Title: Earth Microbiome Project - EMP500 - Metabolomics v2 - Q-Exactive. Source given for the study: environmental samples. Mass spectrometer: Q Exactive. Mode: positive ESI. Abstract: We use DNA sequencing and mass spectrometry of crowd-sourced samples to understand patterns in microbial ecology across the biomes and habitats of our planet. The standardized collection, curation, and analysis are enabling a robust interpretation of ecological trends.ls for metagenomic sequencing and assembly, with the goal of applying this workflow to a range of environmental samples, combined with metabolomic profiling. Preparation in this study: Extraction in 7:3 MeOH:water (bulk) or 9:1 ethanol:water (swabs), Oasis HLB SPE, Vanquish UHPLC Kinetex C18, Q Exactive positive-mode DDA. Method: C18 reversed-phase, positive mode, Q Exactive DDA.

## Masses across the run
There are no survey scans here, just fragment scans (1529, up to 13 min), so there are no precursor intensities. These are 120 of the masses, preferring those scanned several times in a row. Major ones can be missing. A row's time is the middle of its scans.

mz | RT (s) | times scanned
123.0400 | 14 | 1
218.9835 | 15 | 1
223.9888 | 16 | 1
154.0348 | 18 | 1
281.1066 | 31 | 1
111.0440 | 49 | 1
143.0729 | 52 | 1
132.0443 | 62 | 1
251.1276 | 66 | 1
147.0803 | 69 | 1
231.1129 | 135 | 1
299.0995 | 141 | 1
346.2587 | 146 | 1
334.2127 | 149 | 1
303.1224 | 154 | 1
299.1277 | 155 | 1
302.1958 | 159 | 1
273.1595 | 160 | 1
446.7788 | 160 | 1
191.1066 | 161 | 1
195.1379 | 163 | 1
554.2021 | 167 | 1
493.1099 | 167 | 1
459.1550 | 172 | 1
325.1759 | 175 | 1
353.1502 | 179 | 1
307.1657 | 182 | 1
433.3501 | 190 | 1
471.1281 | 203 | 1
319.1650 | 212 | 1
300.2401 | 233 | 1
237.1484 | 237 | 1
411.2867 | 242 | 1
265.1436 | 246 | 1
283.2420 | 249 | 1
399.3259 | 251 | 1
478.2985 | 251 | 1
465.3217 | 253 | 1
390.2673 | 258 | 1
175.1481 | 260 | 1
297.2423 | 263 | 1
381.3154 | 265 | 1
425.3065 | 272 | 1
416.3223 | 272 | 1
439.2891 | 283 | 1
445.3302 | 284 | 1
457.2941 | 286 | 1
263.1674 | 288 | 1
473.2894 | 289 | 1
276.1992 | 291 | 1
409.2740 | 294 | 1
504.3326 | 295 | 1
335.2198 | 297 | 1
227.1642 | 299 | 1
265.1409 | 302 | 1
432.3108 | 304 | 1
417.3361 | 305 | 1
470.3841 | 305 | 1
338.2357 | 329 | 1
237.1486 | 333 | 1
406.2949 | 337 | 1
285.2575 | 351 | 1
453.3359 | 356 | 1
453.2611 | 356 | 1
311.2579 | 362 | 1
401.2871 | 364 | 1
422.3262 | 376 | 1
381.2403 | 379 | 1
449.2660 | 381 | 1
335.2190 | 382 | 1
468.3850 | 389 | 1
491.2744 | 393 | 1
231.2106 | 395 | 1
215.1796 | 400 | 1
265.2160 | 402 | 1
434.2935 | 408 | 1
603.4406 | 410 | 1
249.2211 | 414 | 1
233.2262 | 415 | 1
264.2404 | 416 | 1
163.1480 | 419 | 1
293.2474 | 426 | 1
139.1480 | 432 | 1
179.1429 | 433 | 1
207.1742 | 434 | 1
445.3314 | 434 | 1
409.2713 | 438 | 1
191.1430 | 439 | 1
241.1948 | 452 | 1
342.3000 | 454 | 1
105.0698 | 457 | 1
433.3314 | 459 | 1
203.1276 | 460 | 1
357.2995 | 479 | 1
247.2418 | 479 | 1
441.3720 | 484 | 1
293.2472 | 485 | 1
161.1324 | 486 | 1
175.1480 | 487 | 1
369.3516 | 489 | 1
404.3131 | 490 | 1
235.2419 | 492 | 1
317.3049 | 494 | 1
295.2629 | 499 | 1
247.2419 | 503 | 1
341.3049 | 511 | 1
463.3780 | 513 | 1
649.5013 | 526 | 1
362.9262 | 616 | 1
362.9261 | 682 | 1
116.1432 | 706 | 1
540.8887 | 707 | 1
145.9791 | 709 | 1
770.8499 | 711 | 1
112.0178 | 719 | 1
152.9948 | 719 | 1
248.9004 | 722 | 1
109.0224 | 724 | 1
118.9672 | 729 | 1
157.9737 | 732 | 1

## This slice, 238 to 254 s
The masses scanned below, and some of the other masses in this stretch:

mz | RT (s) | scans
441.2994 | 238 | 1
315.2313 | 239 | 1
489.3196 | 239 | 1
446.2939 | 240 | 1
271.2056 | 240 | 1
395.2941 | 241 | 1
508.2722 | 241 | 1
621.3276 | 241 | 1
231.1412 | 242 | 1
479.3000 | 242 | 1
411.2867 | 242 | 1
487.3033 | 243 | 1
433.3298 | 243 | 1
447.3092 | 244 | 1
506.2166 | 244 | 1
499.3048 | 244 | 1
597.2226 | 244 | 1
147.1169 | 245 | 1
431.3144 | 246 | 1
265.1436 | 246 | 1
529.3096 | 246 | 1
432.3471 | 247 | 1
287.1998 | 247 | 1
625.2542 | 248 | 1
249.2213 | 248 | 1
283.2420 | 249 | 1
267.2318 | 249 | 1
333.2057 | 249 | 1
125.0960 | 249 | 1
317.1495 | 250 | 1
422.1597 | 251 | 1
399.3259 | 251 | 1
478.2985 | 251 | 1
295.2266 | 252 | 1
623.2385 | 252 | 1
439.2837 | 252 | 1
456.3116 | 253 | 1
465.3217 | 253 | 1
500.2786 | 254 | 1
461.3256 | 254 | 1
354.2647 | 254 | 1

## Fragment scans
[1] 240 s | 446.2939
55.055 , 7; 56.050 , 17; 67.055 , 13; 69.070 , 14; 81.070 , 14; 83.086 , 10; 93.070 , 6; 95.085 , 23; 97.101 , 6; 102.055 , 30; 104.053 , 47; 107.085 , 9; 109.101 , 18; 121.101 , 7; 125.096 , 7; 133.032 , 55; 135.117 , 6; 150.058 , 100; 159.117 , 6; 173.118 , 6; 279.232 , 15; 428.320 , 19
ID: Ion C23H44NO5S+, likely [M+H]+ of C23H43NO5S; structure open.
Peak assignments: 55.055 C4H7+ | 56.050 C3H6N+ | 67.055 C5H7+ | 69.070 C5H9+ | 81.070 C6H9+ | 83.086 C6H11+ | 93.070 C7H9+ | 95.085 C7H11+ | 97.101 C7H13+ | 102.055 C4H8NO2+ | 104.053 C4H10NS+ | 107.085 C8H11+ | 109.101 C8H13+ | 125.096 C8H13O+ | 133.032 C5H9O2S+ | 150.058 C5H12NO2S+ | 159.117 C12H15+ | 173.118 C9H17O3+ | 279.232 C18H31O2+

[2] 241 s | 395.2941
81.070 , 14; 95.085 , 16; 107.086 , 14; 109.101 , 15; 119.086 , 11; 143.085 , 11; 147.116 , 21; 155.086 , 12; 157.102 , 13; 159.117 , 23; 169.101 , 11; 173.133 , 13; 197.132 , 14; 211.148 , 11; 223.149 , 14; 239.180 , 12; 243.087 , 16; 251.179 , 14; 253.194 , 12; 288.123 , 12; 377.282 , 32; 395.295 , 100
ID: Composition C27H39O2+; not identified further.
Peak assignments: 81.070 C6H9+ | 95.085 C7H11+ | 107.086 C8H11+ | 109.101 C8H13+ | 119.086 C9H11+ | 143.085 C11H11+ | 147.116 C11H15+ | 155.086 C12H11+ | 157.102 C12H13+ | 159.117 C12H15+ | 169.101 C13H13+ | 173.133 C13H17+ | 197.132 C15H17+ | 211.148 C16H19+ | 223.149 C17H19+ | 251.179 C19H23+ | 253.194 C19H25+ | 395.295 C27H39O2+ (precursor)

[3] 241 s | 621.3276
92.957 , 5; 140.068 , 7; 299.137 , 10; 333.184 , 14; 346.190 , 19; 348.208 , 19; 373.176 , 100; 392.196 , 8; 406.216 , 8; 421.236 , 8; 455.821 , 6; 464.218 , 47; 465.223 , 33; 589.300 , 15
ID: Ion formula probably C34H45N4O7+.
Peak assignments: 333.184 C23H25O2+ | 346.190 C22H24N3O+ | 373.176 C20H25N2O5+ | 392.196 C23H26N3O3+ | 421.236 C27H33O4+ | 464.218 C26H30N3O5+ | 589.300 C33H41N4O6+ (CH4O lost)

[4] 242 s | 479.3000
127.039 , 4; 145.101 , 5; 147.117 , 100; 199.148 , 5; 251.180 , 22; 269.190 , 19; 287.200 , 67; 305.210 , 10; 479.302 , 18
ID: Composition C27H43O7+; not identified further.
Peak assignments: 127.039 C6H7O3+ | 145.101 C11H13+ | 147.117 C11H15+ | 199.148 C15H19+ | 251.180 C19H23+ | 269.190 C19H25O+ | 287.200 C19H27O2+ | 305.210 C19H29O3+ | 479.302 C27H43O7+ (precursor)

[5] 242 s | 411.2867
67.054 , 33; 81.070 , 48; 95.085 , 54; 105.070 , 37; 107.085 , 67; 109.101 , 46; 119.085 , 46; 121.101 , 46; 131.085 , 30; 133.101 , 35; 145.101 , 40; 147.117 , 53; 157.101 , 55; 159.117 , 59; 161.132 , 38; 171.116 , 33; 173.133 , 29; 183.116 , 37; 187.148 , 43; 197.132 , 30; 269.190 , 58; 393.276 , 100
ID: Mass differences fit H2O to 393.276. Small ions: 173.133 C13H17+, 171.116 C13H15+, 161.132 C12H17+, 159.117 C12H15+, 157.101 C12H13+, 147.117 C11H15+, 145.101 C11H13+, 133.101 C10H13+, 131.085 C10H11+, 119.085 C9H11+, 109.101 C8H13+, 107.085 C8H11+, 105.070 C8H9+, 95.085 C7H11+, 81.070 C6H9+, 67.054 C5H7+.

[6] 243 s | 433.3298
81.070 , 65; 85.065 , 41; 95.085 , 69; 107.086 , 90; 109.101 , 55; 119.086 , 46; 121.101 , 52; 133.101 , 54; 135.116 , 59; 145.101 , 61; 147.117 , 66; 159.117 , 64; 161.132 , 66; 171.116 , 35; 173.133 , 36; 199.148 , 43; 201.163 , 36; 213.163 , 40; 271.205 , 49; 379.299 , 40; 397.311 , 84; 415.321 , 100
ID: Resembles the [M+H-H2O]+ spectrum of Deoxycholic acid (CC(CCC(=O)O)C1CCC2C3CCC4CC(O)CCC4(C)C3CC(O)C12C, m/z 375.2894); the precursor differs by +C3H6O. Ion formula C27H45O4+. The scaffold is a hypothesis.
Peak assignments: 81.070 C6H9+ | 85.065 C5H9O+ | 95.085 C7H11+ | 107.086 C8H11+ | 109.101 C8H13+ | 119.086 C9H11+ | 133.101 C10H13+ | 145.101 C11H13+ | 147.117 C11H15+ | 159.117 C12H15+ | 161.132 C12H17+ | 171.116 C13H15+ | 173.133 C13H17+ | 201.163 C15H21+ | 379.299 C27H39O+ (3 H2O lost) | 397.311 C27H41O2+ (2 H2O lost) | 415.321 C27H43O3+ (H2O lost)

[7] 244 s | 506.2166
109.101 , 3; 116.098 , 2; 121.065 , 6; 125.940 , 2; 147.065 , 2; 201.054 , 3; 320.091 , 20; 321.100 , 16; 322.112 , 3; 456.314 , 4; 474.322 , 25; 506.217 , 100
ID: Small ions: 147.065 C6H11O4+, 121.065 C8H9O+, 109.101 C8H13+.

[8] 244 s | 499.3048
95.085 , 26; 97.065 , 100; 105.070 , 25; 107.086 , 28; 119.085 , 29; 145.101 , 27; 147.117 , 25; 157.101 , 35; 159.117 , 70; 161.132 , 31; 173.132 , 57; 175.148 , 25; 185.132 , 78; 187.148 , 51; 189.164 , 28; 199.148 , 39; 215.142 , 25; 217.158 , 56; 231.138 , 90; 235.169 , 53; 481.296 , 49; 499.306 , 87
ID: Composition C30H43O6+; not identified further.
Peak assignments: 95.085 C7H11+ | 97.065 C6H9O+ | 105.070 C8H9+ | 107.086 C8H11+ | 119.085 C9H11+ | 145.101 C11H13+ | 147.117 C11H15+ | 157.101 C12H13+ | 159.117 C12H15+ | 161.132 C12H17+ | 173.132 C13H17+ | 175.148 C13H19+ | 185.132 C14H17+ | 187.148 C14H19+ | 189.164 C14H21+ | 199.148 C15H19+ | 215.142 C15H19O+ | 217.158 C15H21O+ | 231.138 C15H19O2+ | 235.169 C15H23O2+ | 499.306 C30H43O6+ (precursor)

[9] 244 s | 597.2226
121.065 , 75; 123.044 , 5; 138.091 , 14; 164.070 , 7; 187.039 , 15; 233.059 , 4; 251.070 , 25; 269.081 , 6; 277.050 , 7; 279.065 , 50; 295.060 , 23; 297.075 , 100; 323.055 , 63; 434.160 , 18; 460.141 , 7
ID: Ion C34H33N2O8+, likely [M+H]+ of C34H32N2O8; structure open.
Possible structures for C34H32N2O8 [M+H]+ (probability): O=C(C=Cc1cc(O)c2c(c1)C(C(=O)NCCc1ccc(O)cc1)C(c1ccc(O)c(O)c1)O2)NCCc1ccc(O)cc1 (49%) | other (51%)
Peak assignments: 121.065 C8H9O+ | 123.044 C7H7O2+ | 138.091 C8H12NO+ | 164.070 C9H10NO2+ | 187.039 C11H7O3+ | 251.070 C16H11O3+ | 269.081 C16H13O4+ | 277.050 C17H9O4+ | 279.065 C17H11O4+ | 295.060 C17H11O5+ | 297.075 C17H13O5+ | 323.055 C18H11O6+ | 434.160 C25H24NO6+

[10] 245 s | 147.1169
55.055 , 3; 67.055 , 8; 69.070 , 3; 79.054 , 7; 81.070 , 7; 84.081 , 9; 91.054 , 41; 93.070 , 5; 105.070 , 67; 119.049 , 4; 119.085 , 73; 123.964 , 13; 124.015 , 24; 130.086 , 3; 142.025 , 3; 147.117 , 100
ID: Mass differences fit C2H4 to 119.085, C3H6 to 105.070, C4H8 to 91.054. Small ions: 119.085 C9H11+, 105.070 C8H9+, 93.070 C7H9+, 91.054 C7H7+, 81.070 C6H9+, 79.054 C6H7+, 67.055 C5H7+.

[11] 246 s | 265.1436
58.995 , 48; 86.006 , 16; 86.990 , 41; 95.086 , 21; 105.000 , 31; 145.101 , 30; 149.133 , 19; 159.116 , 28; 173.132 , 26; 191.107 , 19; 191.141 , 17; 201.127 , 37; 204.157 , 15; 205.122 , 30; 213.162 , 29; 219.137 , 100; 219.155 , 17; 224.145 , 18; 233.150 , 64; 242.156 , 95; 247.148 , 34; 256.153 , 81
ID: Ion C15H21O4+, likely [M+H]+ of C15H20O4; structure open.

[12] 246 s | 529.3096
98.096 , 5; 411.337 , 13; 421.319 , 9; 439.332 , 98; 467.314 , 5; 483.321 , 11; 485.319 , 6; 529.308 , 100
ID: Ranked ion formulas (unconfirmed): C30H45N2O4S+ 0.70. Top candidate: [M+H]+ of C30H44N2O4S. If C30H45N2O4S+: fragments: 485.319 C29H45N2O2S+, 483.321 C29H43N2O4+, 467.314 C30H43O4+, 439.332 C28H43N2O2+, 411.337 C27H43N2O+, 98.096 C6H12N+.

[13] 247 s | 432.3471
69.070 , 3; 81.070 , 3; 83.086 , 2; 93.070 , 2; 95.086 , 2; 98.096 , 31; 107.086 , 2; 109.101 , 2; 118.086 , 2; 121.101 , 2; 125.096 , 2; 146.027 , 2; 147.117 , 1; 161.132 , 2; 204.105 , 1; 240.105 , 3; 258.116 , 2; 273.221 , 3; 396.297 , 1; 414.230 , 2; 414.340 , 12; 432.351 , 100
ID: Small ions: 161.132 C12H17+, 125.096 C8H13O+, 118.086 C5H12NO2+, 109.101 C8H13+, 107.086 C8H11+, 98.096 C6H12N+, 95.086 C7H11+, 93.070 C7H9+, 83.086 C6H11+, 81.070 C6H9+, 69.070 C5H9+.

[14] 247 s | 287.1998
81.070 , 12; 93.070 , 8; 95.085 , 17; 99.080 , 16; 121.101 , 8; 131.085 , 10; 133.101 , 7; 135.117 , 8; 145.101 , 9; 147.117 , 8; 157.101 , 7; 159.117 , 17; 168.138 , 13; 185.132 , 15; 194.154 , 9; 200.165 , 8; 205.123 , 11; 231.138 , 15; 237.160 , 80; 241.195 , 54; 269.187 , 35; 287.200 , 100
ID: Composition C19H27O2+; not identified further.
Peak assignments: 81.070 C6H9+ | 93.070 C7H9+ | 95.085 C7H11+ | 99.080 C6H11O+ | 131.085 C10H11+ | 133.101 C10H13+ | 145.101 C11H13+ | 147.117 C11H15+ | 157.101 C12H13+ | 159.117 C12H15+ | 185.132 C14H17+ | 205.123 C13H17O2+ (C6H10 lost) | 231.138 C15H19O2+ (C4H8 lost) | 241.195 C18H25+ (CH2O2 lost) | 287.200 C19H27O2+ (precursor)

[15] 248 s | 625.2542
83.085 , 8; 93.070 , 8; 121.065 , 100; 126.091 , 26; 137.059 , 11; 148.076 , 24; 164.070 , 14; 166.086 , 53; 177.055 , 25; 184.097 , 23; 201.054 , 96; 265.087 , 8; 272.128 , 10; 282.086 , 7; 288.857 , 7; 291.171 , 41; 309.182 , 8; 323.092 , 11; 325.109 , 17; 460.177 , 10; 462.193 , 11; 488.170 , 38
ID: Ion C36H37N2O8+, likely [M+H]+ of C36H36N2O8; structure open.
Possible structures for C36H36N2O8 [M+H]+ (probability): Cannabisin D, COc1cc(C2c3cc(O)c(OC)cc3C=C(C(=O)NCCc3ccc(O)cc3)C2C(=O)NCCc2ccc(O)cc2)ccc1O (10%) | Grossamide or its isomer, COc1cc(C2Oc3c(OC)cc(C=CC(=O)NCCc4ccc(O)cc4)cc3C2C(=O)NCCc2ccc(O)cc2)ccc1O (9%) | Heliotropamide, COc1cc(C=C2C(=O)N(CCc3ccc(O)cc3)C(c3ccc(O)c(OC)c3)C2C(=O)NCCc2ccc(O)cc2)ccc1O (5%) | COc1cc(C=C(C(=O)NCCc2ccc(O)cc2)C(=Cc2ccc(O)c(OC)c2)C(=O)NCCc2ccc(O)cc2)ccc1O (5%) | COc1cc(C2c3cc(O)c(OC)cc3C(=CC(=O)NCCc3ccc(O)cc3)C2C(=O)NCCc2ccc(O)cc2)ccc1O (5%) | other (66%)
Peak assignments: 83.085 C6H11+ | 93.070 C7H9+ | 121.065 C8H9O+ | 126.091 C7H12NO+ | 137.059 C8H9O2+ | 148.076 C9H10NO+ | 164.070 C9H10NO2+ | 166.086 C9H12NO2+ | 177.055 C10H9O3+ | 184.097 C9H14NO3+ | 201.054 C12H9O3+ | 272.128 C16H18NO3+ | 291.171 C16H23N2O3+ | 309.182 C16H25N2O4+ | 323.092 C19H15O5+ | 460.177 C30H24N2O3+• | 462.193 C30H26N2O3+• | 488.170 C28H26NO7+

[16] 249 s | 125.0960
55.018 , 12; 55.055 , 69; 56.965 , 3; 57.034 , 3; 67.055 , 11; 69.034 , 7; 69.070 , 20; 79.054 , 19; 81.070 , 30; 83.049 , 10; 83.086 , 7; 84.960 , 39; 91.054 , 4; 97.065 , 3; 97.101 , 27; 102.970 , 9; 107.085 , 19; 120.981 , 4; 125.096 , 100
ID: Ion C8H13O+, likely [M+H]+ of C8H12O; structure open.
Peak assignments: 55.018 C3H3O+ (C5H10 lost) | 55.055 C4H7+ (C4H6O lost) | 57.034 C3H5O+ (C5H8 lost) | 67.055 C5H7+ (C3H6O lost) | 69.034 C4H5O+ (C4H8 lost) | 69.070 C5H9+ (C3H4O lost) | 79.054 C6H7+ (C2H6O lost) | 81.070 C6H9+ (C2H4O lost) | 83.049 C5H7O+ (C3H6 lost) | 83.086 C6H11+ (C2H2O lost) | 91.054 C7H7+ | 97.065 C6H9O+ (C2H4 lost) | 97.101 C7H13+ (CO lost) | 107.085 C8H11+ (H2O lost) | 125.096 C8H13O+ (precursor)

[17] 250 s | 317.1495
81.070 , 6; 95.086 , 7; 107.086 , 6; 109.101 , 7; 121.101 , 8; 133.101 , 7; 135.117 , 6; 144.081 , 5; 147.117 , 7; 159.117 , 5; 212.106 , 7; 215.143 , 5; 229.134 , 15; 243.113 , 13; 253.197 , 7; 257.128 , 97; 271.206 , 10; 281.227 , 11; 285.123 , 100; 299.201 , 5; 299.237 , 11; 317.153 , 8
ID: Ion C17H21N2O4+, likely [M+H]+ of C17H20N2O4; structure open.
Peak assignments: 81.070 C6H9+ | 95.086 C7H11+ | 107.086 C8H11+ | 109.101 C8H13+ | 133.101 C10H13+ | 144.081 C10H10N+ | 147.117 C11H15+ | 159.117 C12H15+ | 212.106 C14H14NO+ | 215.143 C15H19O+ | 229.134 C14H17N2O+ (C3H4O3 lost) | 243.113 C14H15N2O2+ (C3H6O2 lost) | 257.128 C15H17N2O2+ (C2H4O2 lost) | 285.123 C16H17N2O3+ (CH4O lost) | 317.153 C17H21N2O4+ (precursor)

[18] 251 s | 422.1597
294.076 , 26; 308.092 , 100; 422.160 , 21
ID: Ion C24H24NO6+, likely [M+H]+ of C24H23NO6; structure open.
Peak assignments: 294.076 C17H12NO4+ | 308.092 C18H14NO4+ | 422.160 C24H24NO6+ (precursor)

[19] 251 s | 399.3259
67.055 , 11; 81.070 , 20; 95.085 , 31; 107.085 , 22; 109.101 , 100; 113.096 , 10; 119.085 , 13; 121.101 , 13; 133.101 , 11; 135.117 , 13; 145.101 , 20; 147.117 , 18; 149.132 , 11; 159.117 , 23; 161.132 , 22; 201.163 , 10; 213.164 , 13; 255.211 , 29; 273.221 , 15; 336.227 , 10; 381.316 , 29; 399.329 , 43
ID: Composition C27H43O2+; not identified further. Class: Steroids and steroid derivatives.
Peak assignments: 67.055 C5H7+ | 81.070 C6H9+ | 95.085 C7H11+ | 107.085 C8H11+ | 109.101 C8H13+ | 113.096 C7H13O+ | 119.085 C9H11+ | 133.101 C10H13+ | 145.101 C11H13+ | 147.117 C11H15+ | 149.132 C11H17+ | 159.117 C12H15+ | 161.132 C12H17+ | 201.163 C15H21+ | 213.164 C16H21+ | 255.211 C19H27+ | 273.221 C19H29O+ | 399.329 C27H43O2+ (precursor)

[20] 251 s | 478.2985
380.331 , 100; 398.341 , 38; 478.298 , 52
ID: Ion formula probably C27H44NO4S+.
Peak assignments: 380.331 C27H42N+ (H2O4S lost) | 398.341 C27H44NO+ (SO3 lost) | 478.298 C27H44NO4S+ (precursor)

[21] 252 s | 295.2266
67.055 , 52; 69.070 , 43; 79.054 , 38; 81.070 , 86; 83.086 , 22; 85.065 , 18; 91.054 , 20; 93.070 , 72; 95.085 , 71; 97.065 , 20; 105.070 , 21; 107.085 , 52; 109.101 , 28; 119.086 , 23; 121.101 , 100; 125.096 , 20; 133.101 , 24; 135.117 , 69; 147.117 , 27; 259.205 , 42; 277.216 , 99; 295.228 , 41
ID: Composition C18H31O3+; not identified further.
Peak assignments: 67.055 C5H7+ | 69.070 C5H9+ | 79.054 C6H7+ | 81.070 C6H9+ | 83.086 C6H11+ | 85.065 C5H9O+ | 91.054 C7H7+ | 93.070 C7H9+ | 95.085 C7H11+ | 97.065 C6H9O+ | 105.070 C8H9+ | 107.085 C8H11+ | 109.101 C8H13+ | 119.086 C9H11+ | 125.096 C8H13O+ | 133.101 C10H13+ | 147.117 C11H15+ | 259.205 C18H27O+ (2 H2O lost) | 277.216 C18H29O2+ (H2O lost) | 295.228 C18H31O3+ (precursor)

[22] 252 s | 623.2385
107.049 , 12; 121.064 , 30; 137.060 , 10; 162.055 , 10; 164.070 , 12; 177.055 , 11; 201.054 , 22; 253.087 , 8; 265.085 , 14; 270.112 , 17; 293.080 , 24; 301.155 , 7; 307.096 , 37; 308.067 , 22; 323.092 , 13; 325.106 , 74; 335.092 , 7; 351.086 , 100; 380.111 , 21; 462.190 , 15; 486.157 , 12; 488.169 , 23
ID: Ion C36H35N2O8+, likely [M+H]+ of C36H34N2O8; structure open. Class: 2-arylbenzofuran flavonoids.
Peak assignments: 107.049 C7H7O+ | 121.064 C8H9O+ | 137.060 C8H9O2+ | 162.055 C9H8NO2+ | 164.070 C9H10NO2+ | 177.055 C10H9O3+ | 201.054 C12H9O3+ | 253.087 C16H13O3+ | 265.085 C17H13O3+ | 270.112 C16H16NO3+ | 301.155 C17H21N2O3+ | 307.096 C19H15O4+ | 308.067 C18H12O5+• | 325.106 C19H17O5+ | 335.092 C20H15O5+ | 351.086 C20H15O6+ | 462.190 C27H28NO6+ | 486.157 C31H22N2O4+• | 488.169 C28H26NO7+

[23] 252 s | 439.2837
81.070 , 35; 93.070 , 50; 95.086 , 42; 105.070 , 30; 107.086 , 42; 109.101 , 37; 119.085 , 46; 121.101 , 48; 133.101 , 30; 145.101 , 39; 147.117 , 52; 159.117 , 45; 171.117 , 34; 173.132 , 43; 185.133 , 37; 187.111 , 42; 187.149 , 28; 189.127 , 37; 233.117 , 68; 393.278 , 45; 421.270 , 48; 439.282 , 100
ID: Composition C28H39O4+; not identified further.
Peak assignments: 81.070 C6H9+ | 93.070 C7H9+ | 95.086 C7H11+ | 105.070 C8H9+ | 107.086 C8H11+ | 109.101 C8H13+ | 119.085 C9H11+ | 133.101 C10H13+ | 145.101 C11H13+ | 147.117 C11H15+ | 159.117 C12H15+ | 171.117 C13H15+ | 173.132 C13H17+ | 185.133 C14H17+ | 187.111 C13H15O+ | 187.149 C14H19+ | 189.127 C13H17O+ | 233.117 C14H17O3+ | 393.278 C27H37O2+ (CH2O2 lost) | 439.282 C28H39O4+ (precursor)

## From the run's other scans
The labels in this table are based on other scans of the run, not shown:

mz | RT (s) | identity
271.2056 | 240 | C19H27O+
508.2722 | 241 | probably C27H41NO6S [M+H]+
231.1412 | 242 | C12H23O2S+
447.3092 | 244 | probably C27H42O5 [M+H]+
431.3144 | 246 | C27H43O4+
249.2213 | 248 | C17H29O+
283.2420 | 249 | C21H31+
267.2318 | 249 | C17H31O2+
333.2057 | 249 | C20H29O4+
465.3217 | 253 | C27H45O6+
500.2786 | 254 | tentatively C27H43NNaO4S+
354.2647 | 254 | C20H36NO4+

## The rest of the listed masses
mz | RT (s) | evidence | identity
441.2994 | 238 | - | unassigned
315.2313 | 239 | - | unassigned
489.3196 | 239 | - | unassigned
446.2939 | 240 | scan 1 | probably C23H43NO5S [M+H]+
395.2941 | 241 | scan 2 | C27H39O2+
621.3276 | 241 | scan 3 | tentatively C34H45N4O7+
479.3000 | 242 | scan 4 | C27H43O7+
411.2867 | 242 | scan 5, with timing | probably [M+H-2H2O]+ of the molecule that gives 447.3092 (C27H42O5)
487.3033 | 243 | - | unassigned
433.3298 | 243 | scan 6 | C27H45O4+
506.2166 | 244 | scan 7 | unassigned
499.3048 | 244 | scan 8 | C30H43O6+
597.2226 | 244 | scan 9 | probably C34H32N2O8 [M+H]+
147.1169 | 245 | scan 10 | unassigned
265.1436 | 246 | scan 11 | probably C15H20O4 [M+H]+
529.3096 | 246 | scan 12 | unassigned
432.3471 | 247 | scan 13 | unassigned
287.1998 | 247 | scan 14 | C19H27O2+
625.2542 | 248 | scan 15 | probably C36H36N2O8 [M+H]+
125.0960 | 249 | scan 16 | probably C8H12O [M+H]+
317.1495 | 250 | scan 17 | probably C17H20N2O4 [M+H]+
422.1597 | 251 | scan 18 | probably C24H23NO6 [M+H]+
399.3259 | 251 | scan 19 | C27H43O2+
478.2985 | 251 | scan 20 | tentatively C27H44NO4S+
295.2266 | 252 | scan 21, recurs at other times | C18H31O3+ (perhaps background, or a peak's tail)
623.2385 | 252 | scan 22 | probably C36H34N2O8 [M+H]+
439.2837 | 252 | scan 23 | C28H39O4+
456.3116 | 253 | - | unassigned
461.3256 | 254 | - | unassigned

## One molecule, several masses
- At 244 s, 2 masses probably come from one molecule, C27H42O5: 447.3092 [M+H]+ and 411.2867 [M+H-2H2O]+.